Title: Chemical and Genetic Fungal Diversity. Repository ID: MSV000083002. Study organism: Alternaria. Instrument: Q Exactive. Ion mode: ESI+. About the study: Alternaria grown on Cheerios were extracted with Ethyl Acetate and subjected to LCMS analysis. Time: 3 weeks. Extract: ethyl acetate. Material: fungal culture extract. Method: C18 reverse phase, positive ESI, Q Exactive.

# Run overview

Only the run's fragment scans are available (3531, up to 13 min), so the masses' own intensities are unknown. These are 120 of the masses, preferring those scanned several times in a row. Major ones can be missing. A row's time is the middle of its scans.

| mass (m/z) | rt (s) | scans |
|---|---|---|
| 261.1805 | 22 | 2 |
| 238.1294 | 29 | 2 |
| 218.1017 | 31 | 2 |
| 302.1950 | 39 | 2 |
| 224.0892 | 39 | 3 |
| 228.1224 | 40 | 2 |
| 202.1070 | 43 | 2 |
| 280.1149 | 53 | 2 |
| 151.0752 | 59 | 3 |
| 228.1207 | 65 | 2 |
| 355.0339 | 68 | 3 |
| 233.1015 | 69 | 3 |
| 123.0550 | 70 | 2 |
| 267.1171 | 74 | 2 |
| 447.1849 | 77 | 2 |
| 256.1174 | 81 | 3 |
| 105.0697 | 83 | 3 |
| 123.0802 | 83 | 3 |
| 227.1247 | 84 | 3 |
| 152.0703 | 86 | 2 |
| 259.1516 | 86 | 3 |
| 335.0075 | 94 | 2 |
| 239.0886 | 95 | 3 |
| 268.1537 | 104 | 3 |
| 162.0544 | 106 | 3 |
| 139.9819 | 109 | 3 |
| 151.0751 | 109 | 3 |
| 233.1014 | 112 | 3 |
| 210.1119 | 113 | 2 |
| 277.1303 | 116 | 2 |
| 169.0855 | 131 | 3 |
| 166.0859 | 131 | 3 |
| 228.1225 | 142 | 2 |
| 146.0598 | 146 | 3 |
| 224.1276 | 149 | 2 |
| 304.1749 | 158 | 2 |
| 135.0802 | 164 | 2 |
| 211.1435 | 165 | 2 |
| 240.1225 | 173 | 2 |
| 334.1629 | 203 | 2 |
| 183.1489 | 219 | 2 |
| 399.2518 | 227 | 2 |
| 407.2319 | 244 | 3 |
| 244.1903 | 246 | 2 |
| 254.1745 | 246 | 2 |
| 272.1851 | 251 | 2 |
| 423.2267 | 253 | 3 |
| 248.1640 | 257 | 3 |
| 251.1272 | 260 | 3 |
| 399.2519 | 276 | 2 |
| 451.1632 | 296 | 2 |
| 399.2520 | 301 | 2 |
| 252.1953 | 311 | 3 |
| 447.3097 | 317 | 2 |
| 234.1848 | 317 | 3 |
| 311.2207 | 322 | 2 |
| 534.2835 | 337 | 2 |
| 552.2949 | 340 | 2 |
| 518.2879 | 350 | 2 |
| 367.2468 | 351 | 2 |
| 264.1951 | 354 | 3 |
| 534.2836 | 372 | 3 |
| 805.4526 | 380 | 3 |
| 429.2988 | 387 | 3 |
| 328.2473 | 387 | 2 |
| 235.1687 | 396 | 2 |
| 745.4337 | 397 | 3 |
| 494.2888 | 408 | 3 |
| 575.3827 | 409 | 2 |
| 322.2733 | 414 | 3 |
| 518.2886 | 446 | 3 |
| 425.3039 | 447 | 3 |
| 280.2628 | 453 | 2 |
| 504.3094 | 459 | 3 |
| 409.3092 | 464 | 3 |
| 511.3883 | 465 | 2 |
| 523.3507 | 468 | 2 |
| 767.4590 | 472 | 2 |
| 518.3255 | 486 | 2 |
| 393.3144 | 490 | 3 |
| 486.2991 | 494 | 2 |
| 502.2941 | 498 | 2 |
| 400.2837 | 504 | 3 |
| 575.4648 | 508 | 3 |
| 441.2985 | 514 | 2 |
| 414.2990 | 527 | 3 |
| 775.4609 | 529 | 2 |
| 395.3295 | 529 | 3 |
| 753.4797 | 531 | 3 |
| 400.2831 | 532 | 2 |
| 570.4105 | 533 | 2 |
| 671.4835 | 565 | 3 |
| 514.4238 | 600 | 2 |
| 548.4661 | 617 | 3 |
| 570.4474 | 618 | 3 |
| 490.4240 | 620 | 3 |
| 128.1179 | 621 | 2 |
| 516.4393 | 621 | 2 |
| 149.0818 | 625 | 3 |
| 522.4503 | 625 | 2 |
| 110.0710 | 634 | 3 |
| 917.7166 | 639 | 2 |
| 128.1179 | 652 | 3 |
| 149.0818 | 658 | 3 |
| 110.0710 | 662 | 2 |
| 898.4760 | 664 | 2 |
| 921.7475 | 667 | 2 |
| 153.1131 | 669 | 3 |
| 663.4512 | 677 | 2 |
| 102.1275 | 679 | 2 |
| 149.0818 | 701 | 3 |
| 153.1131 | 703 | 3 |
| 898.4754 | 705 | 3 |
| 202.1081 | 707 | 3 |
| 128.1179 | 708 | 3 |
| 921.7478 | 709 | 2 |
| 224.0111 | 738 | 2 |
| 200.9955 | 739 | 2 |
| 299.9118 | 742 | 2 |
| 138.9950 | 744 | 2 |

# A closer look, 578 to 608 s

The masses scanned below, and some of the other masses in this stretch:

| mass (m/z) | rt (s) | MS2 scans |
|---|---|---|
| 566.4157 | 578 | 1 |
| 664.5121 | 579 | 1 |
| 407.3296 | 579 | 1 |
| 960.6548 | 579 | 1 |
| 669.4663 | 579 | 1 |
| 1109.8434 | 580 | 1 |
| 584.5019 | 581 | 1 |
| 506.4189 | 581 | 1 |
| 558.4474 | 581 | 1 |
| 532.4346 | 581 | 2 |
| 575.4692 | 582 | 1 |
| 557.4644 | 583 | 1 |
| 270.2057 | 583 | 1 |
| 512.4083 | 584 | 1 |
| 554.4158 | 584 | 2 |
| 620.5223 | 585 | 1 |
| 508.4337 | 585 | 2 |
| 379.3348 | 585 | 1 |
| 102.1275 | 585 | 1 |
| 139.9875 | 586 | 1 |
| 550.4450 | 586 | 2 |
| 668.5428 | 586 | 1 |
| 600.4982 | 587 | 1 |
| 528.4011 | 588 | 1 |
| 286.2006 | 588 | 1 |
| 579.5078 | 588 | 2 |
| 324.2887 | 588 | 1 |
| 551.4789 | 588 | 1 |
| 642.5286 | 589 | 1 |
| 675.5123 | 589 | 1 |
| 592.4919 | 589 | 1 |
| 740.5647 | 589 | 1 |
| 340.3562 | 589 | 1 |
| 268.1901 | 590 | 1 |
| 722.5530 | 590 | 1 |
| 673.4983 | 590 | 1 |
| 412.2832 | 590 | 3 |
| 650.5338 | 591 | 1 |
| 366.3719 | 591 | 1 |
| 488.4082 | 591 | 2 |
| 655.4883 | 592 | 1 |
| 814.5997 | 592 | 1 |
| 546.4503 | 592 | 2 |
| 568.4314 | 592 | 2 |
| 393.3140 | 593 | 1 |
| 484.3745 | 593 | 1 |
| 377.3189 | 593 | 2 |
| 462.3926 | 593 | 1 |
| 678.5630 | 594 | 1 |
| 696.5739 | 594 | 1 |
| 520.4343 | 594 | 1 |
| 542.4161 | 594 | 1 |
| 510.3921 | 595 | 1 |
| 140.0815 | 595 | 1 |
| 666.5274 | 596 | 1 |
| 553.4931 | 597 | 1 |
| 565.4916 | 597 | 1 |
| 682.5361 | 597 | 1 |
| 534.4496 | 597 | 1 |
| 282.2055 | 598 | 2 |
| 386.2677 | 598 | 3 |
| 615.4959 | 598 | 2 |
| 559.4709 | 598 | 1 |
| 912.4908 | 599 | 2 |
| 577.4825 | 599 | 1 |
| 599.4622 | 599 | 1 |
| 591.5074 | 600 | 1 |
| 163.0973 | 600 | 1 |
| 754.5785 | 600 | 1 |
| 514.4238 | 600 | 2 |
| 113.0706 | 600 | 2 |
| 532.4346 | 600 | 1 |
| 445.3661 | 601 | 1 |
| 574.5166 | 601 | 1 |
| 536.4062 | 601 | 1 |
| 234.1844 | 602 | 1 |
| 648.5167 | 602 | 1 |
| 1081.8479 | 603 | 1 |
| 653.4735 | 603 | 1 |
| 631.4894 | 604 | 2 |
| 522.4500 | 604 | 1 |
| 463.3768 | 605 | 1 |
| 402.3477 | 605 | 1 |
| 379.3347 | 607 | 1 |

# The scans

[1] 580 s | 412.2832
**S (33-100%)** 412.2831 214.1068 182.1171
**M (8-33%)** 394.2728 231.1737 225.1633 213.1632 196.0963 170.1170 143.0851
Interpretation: Composition C26H38NO3+; not identified further. Class: Prenol lipids.
Peak assignments:
  412.2831 = C26H38NO3+ (precursor)
  394.2728 = C26H36NO2+ (H2O lost)
  231.1737 = C16H23O+
  225.1633 = C17H21+
  213.1632 = C16H21+
  196.0963 = C10H14NO3+
  182.1171 = C10H16NO2+
  170.1170 = C9H16NO2+
  143.0851 = C11H11+

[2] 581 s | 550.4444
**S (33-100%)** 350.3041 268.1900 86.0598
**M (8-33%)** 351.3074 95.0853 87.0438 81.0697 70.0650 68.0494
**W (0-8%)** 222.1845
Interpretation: Best ion formula, uncertain: C33H60NO5+. Another ion of the same compound would help confirm this.
Peak assignments:
  350.3041 = C22H40NO2+
  268.1900 = C15H26NO3+
  222.1845 = C14H24NO+
  95.0853 = C7H11+
  87.0438 = C4H7O2+
  86.0598 = C4H8NO+
  81.0697 = C6H9+
  70.0650 = C4H8N+
  68.0494 = C4H6N+

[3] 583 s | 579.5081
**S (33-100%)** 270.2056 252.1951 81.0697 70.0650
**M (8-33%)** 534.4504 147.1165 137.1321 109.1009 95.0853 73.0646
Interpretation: Mass differences fit C2H7N to 534.4504. Ranked ion formulas (unconfirmed): C35H67N2O4+, score 0.79. Assuming C35H67N2O4+: assigned product ions: 534.4504 C33H60NO4+, 270.2056 C15H28NO3+, 252.1951 C15H26NO2+, 147.1165 C11H15+, 137.1321 C10H17+, 109.1009 C8H13+, 95.0853 C7H11+, 81.0697 C6H9+, 73.0646 C4H9O+, 70.0650 C4H8N+. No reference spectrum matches.

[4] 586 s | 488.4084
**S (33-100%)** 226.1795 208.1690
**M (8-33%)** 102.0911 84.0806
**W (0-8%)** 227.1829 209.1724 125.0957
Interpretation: Best ion formula, uncertain: C31H54NO3+.
Peak assignments:
  226.1795 = C13H24NO2+
  208.1690 = C13H22NO+
  125.0957 = C8H13O+
  102.0911 = C5H12NO+
  84.0806 = C5H10N+

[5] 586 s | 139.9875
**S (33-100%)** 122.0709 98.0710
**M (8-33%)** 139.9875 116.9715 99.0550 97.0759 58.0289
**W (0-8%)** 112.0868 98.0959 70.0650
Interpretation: No formula scored well. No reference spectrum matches.

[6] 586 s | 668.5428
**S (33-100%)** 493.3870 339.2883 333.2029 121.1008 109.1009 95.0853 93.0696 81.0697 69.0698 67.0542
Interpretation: Best ion formula, uncertain: C39H74NO7+.
Peak assignments:
  493.3870 = C30H53O5+
  339.2883 = C21H39O3+
  121.1008 = C9H13+
  109.1009 = C8H13+
  95.0853 = C7H11+
  93.0696 = C7H9+
  81.0697 = C6H9+
  69.0698 = C5H9+
  67.0542 = C5H7+

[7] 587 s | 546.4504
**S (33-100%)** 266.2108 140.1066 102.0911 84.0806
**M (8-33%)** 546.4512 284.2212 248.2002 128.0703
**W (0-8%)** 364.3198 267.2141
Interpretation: Ion C34H60NO4+, likely [M+H]+ of C34H59NO4; structure open. Class: Fatty Acyls.
Peak assignments:
  546.4512 = C34H60NO4+ (precursor)
  364.3198 = C23H42NO2+
  284.2212 = C16H30NO3+
  266.2108 = C16H28NO2+
  248.2002 = C16H26NO+
  140.1066 = C8H14NO+
  128.0703 = C6H10NO2+
  102.0911 = C5H12NO+
  84.0806 = C5H10N+

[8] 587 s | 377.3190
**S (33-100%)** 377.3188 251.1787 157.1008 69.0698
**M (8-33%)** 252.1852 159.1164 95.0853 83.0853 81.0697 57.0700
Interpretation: Composition C28H41+; not identified further. Class: Steroids and steroid derivatives.
Peak assignments:
  377.3188 = C28H41+ (precursor)
  251.1787 = C19H23+
  159.1164 = C12H15+
  157.1008 = C12H13+
  95.0853 = C7H11+
  83.0853 = C6H11+
  81.0697 = C6H9+
  69.0698 = C5H9+
  57.0700 = C4H9+

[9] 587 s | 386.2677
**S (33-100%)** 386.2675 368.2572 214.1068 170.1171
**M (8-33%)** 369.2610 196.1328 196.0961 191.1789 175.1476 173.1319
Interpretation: Ion C24H36NO3+, likely [M+H]+ of C24H35NO3; structure open.
Peak assignments:
  386.2675 = C24H36NO3+ (precursor)
  368.2572 = C24H34NO2+ (H2O lost)
  196.1328 = C11H18NO2+
  196.0961 = C10H14NO3+
  191.1789 = C14H23+
  175.1476 = C13H19+
  173.1319 = C13H17+
  170.1171 = C9H16NO2+

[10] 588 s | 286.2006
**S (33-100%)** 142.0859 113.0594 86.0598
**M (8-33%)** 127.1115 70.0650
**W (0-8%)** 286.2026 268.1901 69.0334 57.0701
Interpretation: Composition C15H28NO4+; not identified further. Class: Carboxylic acids and derivatives.
Peak assignments:
  286.2026 = C15H28NO4+ (precursor)
  268.1901 = C15H26NO3+ (H2O lost)
  142.0859 = C7H12NO2+
  127.1115 = C8H15O+
  113.0594 = C6H9O2+
  86.0598 = C4H8NO+
  70.0650 = C4H8N+
  69.0334 = C4H5O+
  57.0701 = C4H9+

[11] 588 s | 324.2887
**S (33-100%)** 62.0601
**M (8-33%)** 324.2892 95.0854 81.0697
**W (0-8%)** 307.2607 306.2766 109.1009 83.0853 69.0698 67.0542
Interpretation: Lipid NAE 18:2 (C20H37NO2, [M+H]+); chains and positions are not fixed.
Peak assignments:
  324.2892 = C20H38NO2+ (precursor)
  109.1009 = C8H13+
  95.0854 = C7H11+
  83.0853 = C6H11+
  81.0697 = C6H9+
  69.0698 = C5H9+
  67.0542 = C5H7+
  62.0601 = C2H8NO+

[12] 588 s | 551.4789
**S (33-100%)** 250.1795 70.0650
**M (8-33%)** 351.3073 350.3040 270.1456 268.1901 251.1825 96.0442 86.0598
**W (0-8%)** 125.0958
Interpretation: By mass alone: 125.0958 C8H13O+, 96.0442 C5H6NO+, 86.0598 C4H8NO+, 70.0650 C4H8N+. No formula scored well. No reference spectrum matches.

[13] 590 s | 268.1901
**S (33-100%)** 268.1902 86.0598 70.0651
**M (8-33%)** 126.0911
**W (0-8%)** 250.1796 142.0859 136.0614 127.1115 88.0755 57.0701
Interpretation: Composition C15H26NO3+; not identified further.
Peak assignments:
  268.1902 = C15H26NO3+ (precursor)
  250.1796 = C15H24NO2+ (H2O lost)
  142.0859 = C7H12NO2+
  127.1115 = C8H15O+
  126.0911 = C7H12NO+
  88.0755 = C4H10NO+
  86.0598 = C4H8NO+
  70.0651 = C4H8N+
  57.0701 = C4H9+

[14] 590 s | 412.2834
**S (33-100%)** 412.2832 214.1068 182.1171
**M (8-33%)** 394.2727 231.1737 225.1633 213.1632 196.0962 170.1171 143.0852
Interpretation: Composition C26H38NO3+; not identified further. Class: Prenol lipids.
Peak assignments:
  412.2832 = C26H38NO3+ (precursor)
  394.2727 = C26H36NO2+ (H2O lost)
  231.1737 = C16H23O+
  225.1633 = C17H21+
  213.1632 = C16H21+
  196.0962 = C10H14NO3+
  182.1171 = C10H16NO2+
  170.1171 = C9H16NO2+
  143.0852 = C11H11+

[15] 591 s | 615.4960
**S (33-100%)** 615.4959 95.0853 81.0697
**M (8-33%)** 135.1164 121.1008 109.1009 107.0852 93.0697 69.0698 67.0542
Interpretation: Composition C39H67O5+; not identified further. Class: Glycerolipids.
Peak assignments:
  615.4959 = C39H67O5+ (precursor)
  135.1164 = C10H15+
  121.1008 = C9H13+
  109.1009 = C8H13+
  107.0852 = C8H11+
  95.0853 = C7H11+
  93.0697 = C7H9+
  81.0697 = C6H9+
  69.0698 = C5H9+
  67.0542 = C5H7+

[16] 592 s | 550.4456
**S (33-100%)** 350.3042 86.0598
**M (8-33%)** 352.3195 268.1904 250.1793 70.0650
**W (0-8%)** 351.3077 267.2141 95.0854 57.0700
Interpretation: Best ion formula, uncertain: C33H60NO5+. Another ion of the same compound would help confirm this.
Peak assignments:
  352.3195 = C22H42NO2+
  350.3042 = C22H40NO2+
  268.1904 = C15H26NO3+
  250.1793 = C15H24NO2+
  95.0854 = C7H11+
  86.0598 = C4H8NO+
  70.0650 = C4H8N+
  57.0700 = C4H9+

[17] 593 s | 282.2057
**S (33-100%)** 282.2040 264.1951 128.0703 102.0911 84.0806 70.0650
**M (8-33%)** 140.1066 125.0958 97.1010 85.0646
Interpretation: Composition C16H28NO3+; not identified further. Class: Pyrrolidines.
Peak assignments:
  282.2040 = C16H28NO3+ (precursor)
  264.1951 = C16H26NO2+ (H2O lost)
  140.1066 = C8H14NO+
  128.0703 = C6H10NO2+
  125.0958 = C8H13O+
  102.0911 = C5H12NO+
  97.1010 = C7H13+
  85.0646 = C5H9O+
  84.0806 = C5H10N+
  70.0650 = C4H8N+

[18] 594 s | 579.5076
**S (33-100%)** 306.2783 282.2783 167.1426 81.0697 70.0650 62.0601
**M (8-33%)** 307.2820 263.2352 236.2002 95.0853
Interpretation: Ranked ion formulas (unconfirmed): C35H67N2O4+, score 0.61. Assuming C35H67N2O4+: fragments: 306.2783 C20H36NO+, 282.2783 C18H36NO+, 236.2002 C15H26NO+, 167.1426 C11H19O+, 95.0853 C7H11+, 81.0697 C6H9+, 70.0650 C4H8N+, 62.0601 C2H8NO+. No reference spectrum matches.

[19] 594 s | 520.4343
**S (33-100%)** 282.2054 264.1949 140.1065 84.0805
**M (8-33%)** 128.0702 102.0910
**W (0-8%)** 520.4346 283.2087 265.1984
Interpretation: Level 4: C32H58NO4+.
Peak assignments:
  520.4346 = C32H58NO4+ (precursor)
  282.2054 = C16H28NO3+
  264.1949 = C16H26NO2+

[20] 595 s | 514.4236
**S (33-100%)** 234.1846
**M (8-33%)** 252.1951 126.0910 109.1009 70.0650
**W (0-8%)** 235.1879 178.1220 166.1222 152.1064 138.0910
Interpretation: Best ion formula, uncertain: C33H56NO3+.
Peak assignments:
  252.1951 = C15H26NO2+
  234.1846 = C15H24NO+
  178.1220 = C11H16NO+
  166.1222 = C10H16NO+
  152.1064 = C9H14NO+
  138.0910 = C8H12NO+
  126.0910 = C7H12NO+
  109.1009 = C8H13+
  70.0650 = C4H8N+

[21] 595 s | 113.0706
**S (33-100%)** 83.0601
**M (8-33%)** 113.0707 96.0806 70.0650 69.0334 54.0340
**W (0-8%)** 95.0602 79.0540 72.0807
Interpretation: Ion C5H9N2O+, likely [M+H]+ of C5H8N2O; structure open.
Peak assignments:
  113.0707 = C5H9N2O+ (precursor)
  95.0602 = C5H7N2+ (H2O lost)
  83.0601 = C4H7N2+ (CH2O lost)
  70.0650 = C4H8N+ (HNCO lost)
  69.0334 = C4H5O+ (CH4N2 lost)
  54.0340 = C3H4N+ (C2H5NO lost)
Structure candidates for C5H8N2O [M+H]+, most likely first:
  2H-pyrimidin-1-ylmethanol, OCN1C=CC=NC1: 28%
  not listed: 72%

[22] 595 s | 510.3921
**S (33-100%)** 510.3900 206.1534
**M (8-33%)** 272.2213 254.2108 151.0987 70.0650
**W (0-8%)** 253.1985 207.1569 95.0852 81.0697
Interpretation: Ranked ion formulas (unconfirmed): C33H52NO3+, score 0.62. Assuming C33H52NO3+: assigned ions: 272.2213 C15H30NO3+, 254.2108 C15H28NO2+, 206.1534 C13H20NO+, 95.0852 C7H11+, 81.0697 C6H9+, 70.0650 C4H8N+. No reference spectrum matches.

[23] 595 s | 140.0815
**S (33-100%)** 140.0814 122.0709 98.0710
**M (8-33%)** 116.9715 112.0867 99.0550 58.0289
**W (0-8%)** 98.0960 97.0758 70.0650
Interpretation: Ion C6H10N3O+, likely [M+H]+ of C6H9N3O; structure open.
Peak assignments:
  140.0814 = C6H10N3O+ (precursor)
  122.0709 = C6H8N3+ (H2O lost)
  112.0867 = C5H10N3+ (CO lost)
  99.0550 = C4H7N2O+ (C2H3N lost)
  98.0710 = C4H8N3+ (C2H2O lost)
  97.0758 = C5H9N2+ (HNCO lost)
  70.0650 = C4H8N+ (C2H2N2O lost)
  58.0289 = C2H4NO+ (C4H6N2 lost)

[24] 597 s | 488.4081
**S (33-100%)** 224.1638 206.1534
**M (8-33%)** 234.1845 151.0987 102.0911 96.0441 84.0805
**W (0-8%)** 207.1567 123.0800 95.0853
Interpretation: Best ion formula, uncertain: C31H54NO3+. A better scan would help confirm this.
Peak assignments:
  234.1845 = C15H24NO+
  224.1638 = C13H22NO2+
  206.1534 = C13H20NO+
  151.0987 = C9H13NO+•
  123.0800 = C8H11O+
  102.0911 = C5H12NO+
  96.0441 = C5H6NO+
  95.0853 = C7H11+
  84.0805 = C5H10N+

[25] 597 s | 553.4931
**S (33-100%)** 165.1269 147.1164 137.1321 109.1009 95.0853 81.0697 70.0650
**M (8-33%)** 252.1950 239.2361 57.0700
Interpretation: Ranked ion formulas (unconfirmed): C33H65N2O4+, score 0.53. If right, neutral C33H64N2O4, [M+H]+. Assuming C33H65N2O4+: fragment formulas: 252.1950 C15H26NO2+, 239.2361 C16H31O+, 165.1269 C11H17O+, 147.1164 C11H15+, 137.1321 C10H17+, 109.1009 C8H13+, 95.0853 C7H11+, 81.0697 C6H9+, 70.0650 C4H8N+, 57.0700 C4H9+. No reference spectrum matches.

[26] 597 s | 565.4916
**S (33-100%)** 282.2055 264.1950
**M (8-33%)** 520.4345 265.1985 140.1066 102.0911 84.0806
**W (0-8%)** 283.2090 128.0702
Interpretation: Mass differences fit C2H7N to 520.4345. Ranked ion formulas (unconfirmed): C34H65N2O4+, score 0.75. Assuming C34H65N2O4+: assigned ions: 520.4345 C32H58NO4+, 282.2055 C16H28NO3+, 264.1950 C16H26NO2+, 140.1066 C8H14NO+, 128.0702 C6H10NO2+, 102.0911 C5H12NO+, 84.0806 C5H10N+. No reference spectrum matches.

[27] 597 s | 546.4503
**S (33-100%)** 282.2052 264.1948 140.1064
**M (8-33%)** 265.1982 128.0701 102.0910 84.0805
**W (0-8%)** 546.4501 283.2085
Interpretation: Composition C34H60NO4+; not identified further.
Peak assignments:
  546.4501 = C34H60NO4+ (precursor)
  282.2052 = C16H28NO3+
  264.1948 = C16H26NO2+
  140.1064 = C8H14NO+
  128.0701 = C6H10NO2+
  102.0910 = C5H12NO+
  84.0805 = C5H10N+

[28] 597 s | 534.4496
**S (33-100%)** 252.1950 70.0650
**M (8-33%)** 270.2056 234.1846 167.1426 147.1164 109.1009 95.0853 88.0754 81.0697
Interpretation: Composition C33H60NO4+; not identified further.
Peak assignments:
  270.2056 = C15H28NO3+
  252.1950 = C15H26NO2+
  234.1846 = C15H24NO+
  167.1426 = C11H19O+
  147.1164 = C11H15+
  109.1009 = C8H13+
  95.0853 = C7H11+
  88.0754 = C4H10NO+
  81.0697 = C6H9+
  70.0650 = C4H8N+

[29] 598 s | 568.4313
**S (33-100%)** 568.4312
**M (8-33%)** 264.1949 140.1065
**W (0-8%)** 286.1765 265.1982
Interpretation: Elutes with scan 7, and together they fit one molecule, C34H59NO4, as [M+H]+ there and [M+Na]+ here. That would make the ion C34H59NNaO4+.
Peak assignments:
  568.4312 = C34H59NNaO4+ (precursor)
  286.1765 = C16H25NNaO2+
  264.1949 = C16H26NO2+
  140.1065 = C8H14NO+

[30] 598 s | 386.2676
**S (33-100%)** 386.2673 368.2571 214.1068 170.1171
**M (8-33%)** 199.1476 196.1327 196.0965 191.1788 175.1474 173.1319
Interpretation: Ion C24H36NO3+, likely [M+H]+ of C24H35NO3; structure open.
Peak assignments:
  386.2673 = C24H36NO3+ (precursor)
  368.2571 = C24H34NO2+ (H2O lost)
  199.1476 = C15H19+
  196.1327 = C11H18NO2+
  196.0965 = C10H14NO3+
  191.1788 = C14H23+
  175.1474 = C13H19+
  173.1319 = C13H17+
  170.1171 = C9H16NO2+

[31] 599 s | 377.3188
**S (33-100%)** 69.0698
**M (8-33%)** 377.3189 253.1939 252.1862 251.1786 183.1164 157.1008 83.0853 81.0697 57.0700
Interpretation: Composition C28H41+; not identified further. Class: Steroids and steroid derivatives.
Peak assignments:
  377.3189 = C28H41+ (precursor)
  253.1939 = C19H25+
  252.1862 = C19H24+•
  251.1786 = C19H23+
  183.1164 = C14H15+
  157.1008 = C12H13+
  83.0853 = C6H11+
  81.0697 = C6H9+
  69.0698 = C5H9+
  57.0700 = C4H9+

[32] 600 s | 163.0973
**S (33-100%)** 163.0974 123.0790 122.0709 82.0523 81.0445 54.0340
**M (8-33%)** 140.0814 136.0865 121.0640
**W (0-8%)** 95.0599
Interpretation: Composition C8H11N4+; not identified further.
Peak assignments:
  163.0974 = C8H11N4+ (precursor)
  136.0865 = C7H10N3+ (HCN lost)
  123.0790 = C6H9N3+•
  122.0709 = C6H8N3+ (C2H3N lost)
  95.0599 = C5H7N2+ (C3H4N2 lost)
  81.0445 = C4H5N2+ (C4H6N2 lost)
  54.0340 = C3H4N+

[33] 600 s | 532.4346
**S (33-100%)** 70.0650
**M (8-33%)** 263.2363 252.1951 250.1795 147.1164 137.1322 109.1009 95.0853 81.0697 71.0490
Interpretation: Composition C33H58NO4+; not identified further.
Peak assignments:
  263.2363 = C18H31O+
  252.1951 = C15H26NO2+
  250.1795 = C15H24NO2+
  147.1164 = C11H15+
  137.1322 = C10H17+
  109.1009 = C8H13+
  95.0853 = C7H11+
  81.0697 = C6H9+
  71.0490 = C4H7O+
  70.0650 = C4H8N+

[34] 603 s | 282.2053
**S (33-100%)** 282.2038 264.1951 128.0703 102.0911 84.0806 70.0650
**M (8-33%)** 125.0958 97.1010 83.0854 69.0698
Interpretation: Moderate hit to 1-[2-(hydroxymethyl)pyrrolidin-1-yl]-2-methyldec-8-ene-1,3-dione, C(C)(C(=O)CCCCC=CC)C(=O)N1CCCC1CO; C16H27NO3 as [M+H]+. The formula is firmer than the structure. Compound class: Pyrrolidines.
Peak assignments:
  282.2038 = C16H28NO3+ (precursor)
  264.1951 = C16H26NO2+ (H2O lost)
  128.0703 = C6H10NO2+
  125.0958 = C8H13O+
  102.0911 = C5H12NO+
  97.1010 = C7H13+
  84.0806 = C5H10N+
  69.0698 = C5H9+

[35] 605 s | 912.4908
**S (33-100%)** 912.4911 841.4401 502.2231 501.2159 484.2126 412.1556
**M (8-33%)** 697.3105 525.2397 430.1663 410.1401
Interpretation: Best ion formula, uncertain: C46H74NO17+. Another ion of the same compound would help confirm this.
Peak assignments:
  912.4911 = C46H74NO17+ (precursor)
  525.2397 = C22H39NO13+•
  501.2159 = C20H37O14+
  410.1401 = C16H26O12+•

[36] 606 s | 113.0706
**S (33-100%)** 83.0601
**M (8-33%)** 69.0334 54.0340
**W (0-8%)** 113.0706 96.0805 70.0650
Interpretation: Composition C5H9N2O+; not identified further.
Peak assignments:
  113.0706 = C5H9N2O+ (precursor)
  83.0601 = C4H7N2+ (CH2O lost)
  70.0650 = C4H8N+ (HNCO lost)
  69.0334 = C4H5O+ (CH4N2 lost)
  54.0340 = C3H4N+ (C2H5NO lost)

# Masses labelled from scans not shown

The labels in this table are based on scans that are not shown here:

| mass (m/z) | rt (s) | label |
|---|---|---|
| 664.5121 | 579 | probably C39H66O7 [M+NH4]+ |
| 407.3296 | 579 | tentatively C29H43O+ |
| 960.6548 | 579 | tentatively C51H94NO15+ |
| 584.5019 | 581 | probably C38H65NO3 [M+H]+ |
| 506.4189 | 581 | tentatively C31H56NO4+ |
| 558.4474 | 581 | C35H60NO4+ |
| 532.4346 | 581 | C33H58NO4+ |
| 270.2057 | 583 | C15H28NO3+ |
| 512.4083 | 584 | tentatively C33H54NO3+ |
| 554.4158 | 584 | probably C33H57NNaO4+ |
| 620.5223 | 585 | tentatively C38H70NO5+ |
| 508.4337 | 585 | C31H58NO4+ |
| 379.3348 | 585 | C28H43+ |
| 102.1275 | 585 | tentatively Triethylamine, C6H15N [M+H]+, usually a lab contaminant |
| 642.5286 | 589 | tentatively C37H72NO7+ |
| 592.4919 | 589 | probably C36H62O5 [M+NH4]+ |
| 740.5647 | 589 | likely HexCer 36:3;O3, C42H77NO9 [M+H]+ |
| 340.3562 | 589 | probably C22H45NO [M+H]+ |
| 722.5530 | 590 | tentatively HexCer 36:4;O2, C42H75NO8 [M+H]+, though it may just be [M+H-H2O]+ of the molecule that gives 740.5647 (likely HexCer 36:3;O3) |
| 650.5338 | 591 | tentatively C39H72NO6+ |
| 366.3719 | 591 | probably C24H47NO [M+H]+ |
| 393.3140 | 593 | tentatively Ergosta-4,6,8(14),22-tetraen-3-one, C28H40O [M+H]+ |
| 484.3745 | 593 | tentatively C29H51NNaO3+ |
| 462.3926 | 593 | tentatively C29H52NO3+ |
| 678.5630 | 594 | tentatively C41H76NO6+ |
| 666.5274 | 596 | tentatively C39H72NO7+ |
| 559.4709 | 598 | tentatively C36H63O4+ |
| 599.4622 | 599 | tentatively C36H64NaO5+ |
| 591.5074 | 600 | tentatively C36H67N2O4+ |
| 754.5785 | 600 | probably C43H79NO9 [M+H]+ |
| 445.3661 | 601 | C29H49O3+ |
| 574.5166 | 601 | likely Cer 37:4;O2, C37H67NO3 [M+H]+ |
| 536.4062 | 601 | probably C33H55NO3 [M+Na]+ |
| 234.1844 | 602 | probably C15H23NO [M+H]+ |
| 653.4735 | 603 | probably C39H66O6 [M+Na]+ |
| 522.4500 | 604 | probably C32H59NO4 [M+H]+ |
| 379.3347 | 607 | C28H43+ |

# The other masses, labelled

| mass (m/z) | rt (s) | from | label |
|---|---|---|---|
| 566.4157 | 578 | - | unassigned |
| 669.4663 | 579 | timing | probably [M+Na]+ of the molecule that gives 664.5121 (C39H66O7) |
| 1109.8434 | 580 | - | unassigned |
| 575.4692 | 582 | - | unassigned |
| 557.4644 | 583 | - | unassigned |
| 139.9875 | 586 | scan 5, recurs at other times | unassigned (perhaps background, or a peak's tail) |
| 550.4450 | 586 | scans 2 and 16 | tentatively C33H60NO5+ |
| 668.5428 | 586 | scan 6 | tentatively C39H74NO7+ |
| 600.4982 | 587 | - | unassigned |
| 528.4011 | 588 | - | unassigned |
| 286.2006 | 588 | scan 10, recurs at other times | C15H28NO4+ (perhaps background, or a peak's tail) |
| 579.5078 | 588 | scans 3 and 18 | unassigned |
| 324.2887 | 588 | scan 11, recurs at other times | NAE 18:2, C20H37NO2 [M+H]+ (perhaps background, or a peak's tail) |
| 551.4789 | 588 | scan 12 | unassigned |
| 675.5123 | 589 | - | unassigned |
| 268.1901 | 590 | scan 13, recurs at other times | C15H26NO3+ (perhaps background, or a peak's tail) |
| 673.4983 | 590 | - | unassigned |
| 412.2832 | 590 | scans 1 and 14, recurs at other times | C26H38NO3+ (perhaps background, or a peak's tail) |
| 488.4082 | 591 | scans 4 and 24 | tentatively C31H54NO3+ |
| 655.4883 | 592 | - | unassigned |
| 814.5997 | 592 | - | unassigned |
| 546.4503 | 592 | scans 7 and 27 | probably C34H59NO4 [M+H]+ |
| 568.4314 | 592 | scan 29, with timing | probably [M+Na]+ of the molecule that gives 546.4503 (C34H59NO4) |
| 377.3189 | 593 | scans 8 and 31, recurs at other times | C28H41+ (perhaps background, or a peak's tail) |
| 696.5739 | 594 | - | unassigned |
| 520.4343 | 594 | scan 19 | C32H58NO4+ |
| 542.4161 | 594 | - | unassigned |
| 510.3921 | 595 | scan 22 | unassigned |
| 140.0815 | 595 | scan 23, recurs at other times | probably C6H9N3O [M+H]+ (perhaps background, or a peak's tail) |
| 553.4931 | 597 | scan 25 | unassigned |
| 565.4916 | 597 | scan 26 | unassigned |
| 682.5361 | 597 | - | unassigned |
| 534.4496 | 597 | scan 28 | C33H60NO4+ |
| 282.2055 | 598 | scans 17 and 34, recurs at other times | tentatively 1-[2-(hydroxymethyl)pyrrolidin-1-yl]-2-methyldec-8-ene-1,3-dione or an isomer, C16H27NO3 [M+H]+ (perhaps background, or a peak's tail) |
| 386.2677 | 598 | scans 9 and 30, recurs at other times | probably C24H35NO3 [M+H]+ (perhaps background, or a peak's tail) |
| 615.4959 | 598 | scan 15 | C39H67O5+ |
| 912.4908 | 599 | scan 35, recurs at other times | tentatively C46H74NO17+ (perhaps background, or a peak's tail) |
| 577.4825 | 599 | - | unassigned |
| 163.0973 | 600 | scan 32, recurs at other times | C8H11N4+ (perhaps background, or a peak's tail) |
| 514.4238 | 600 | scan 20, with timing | probably [M+H]+ of the molecule that gives 536.4062 (C33H55NO3) |
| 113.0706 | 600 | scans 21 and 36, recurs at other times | probably C5H8N2O [M+H]+ (perhaps background, or a peak's tail) |
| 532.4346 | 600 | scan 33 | C33H58NO4+ |
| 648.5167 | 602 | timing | probably [M+NH4]+ of the molecule that gives 653.4735 (C39H66O6) |
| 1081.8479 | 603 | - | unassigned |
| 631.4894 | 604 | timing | probably [M+H]+ of the molecule that gives 653.4735 (C39H66O6) |
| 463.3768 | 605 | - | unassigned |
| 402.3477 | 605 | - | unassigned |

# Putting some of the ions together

- At 579 s, 2 masses probably come from one molecule, C39H66O7: 664.5121 [M+NH4]+ and 669.4663 [M+Na]+.
- At 592 s, 2 masses probably come from one molecule, C34H59NO4: 546.4503 [M+H]+ and 568.4314 [M+Na]+.
- At 601 s, 2 masses probably come from one molecule, C33H55NO3: 536.4062 [M+Na]+ and 514.4238 [M+H]+.
- At 603 s, 3 masses probably come from one molecule, C39H66O6: 653.4735 [M+Na]+, 631.4894 [M+H]+ and 648.5167 [M+NH4]+.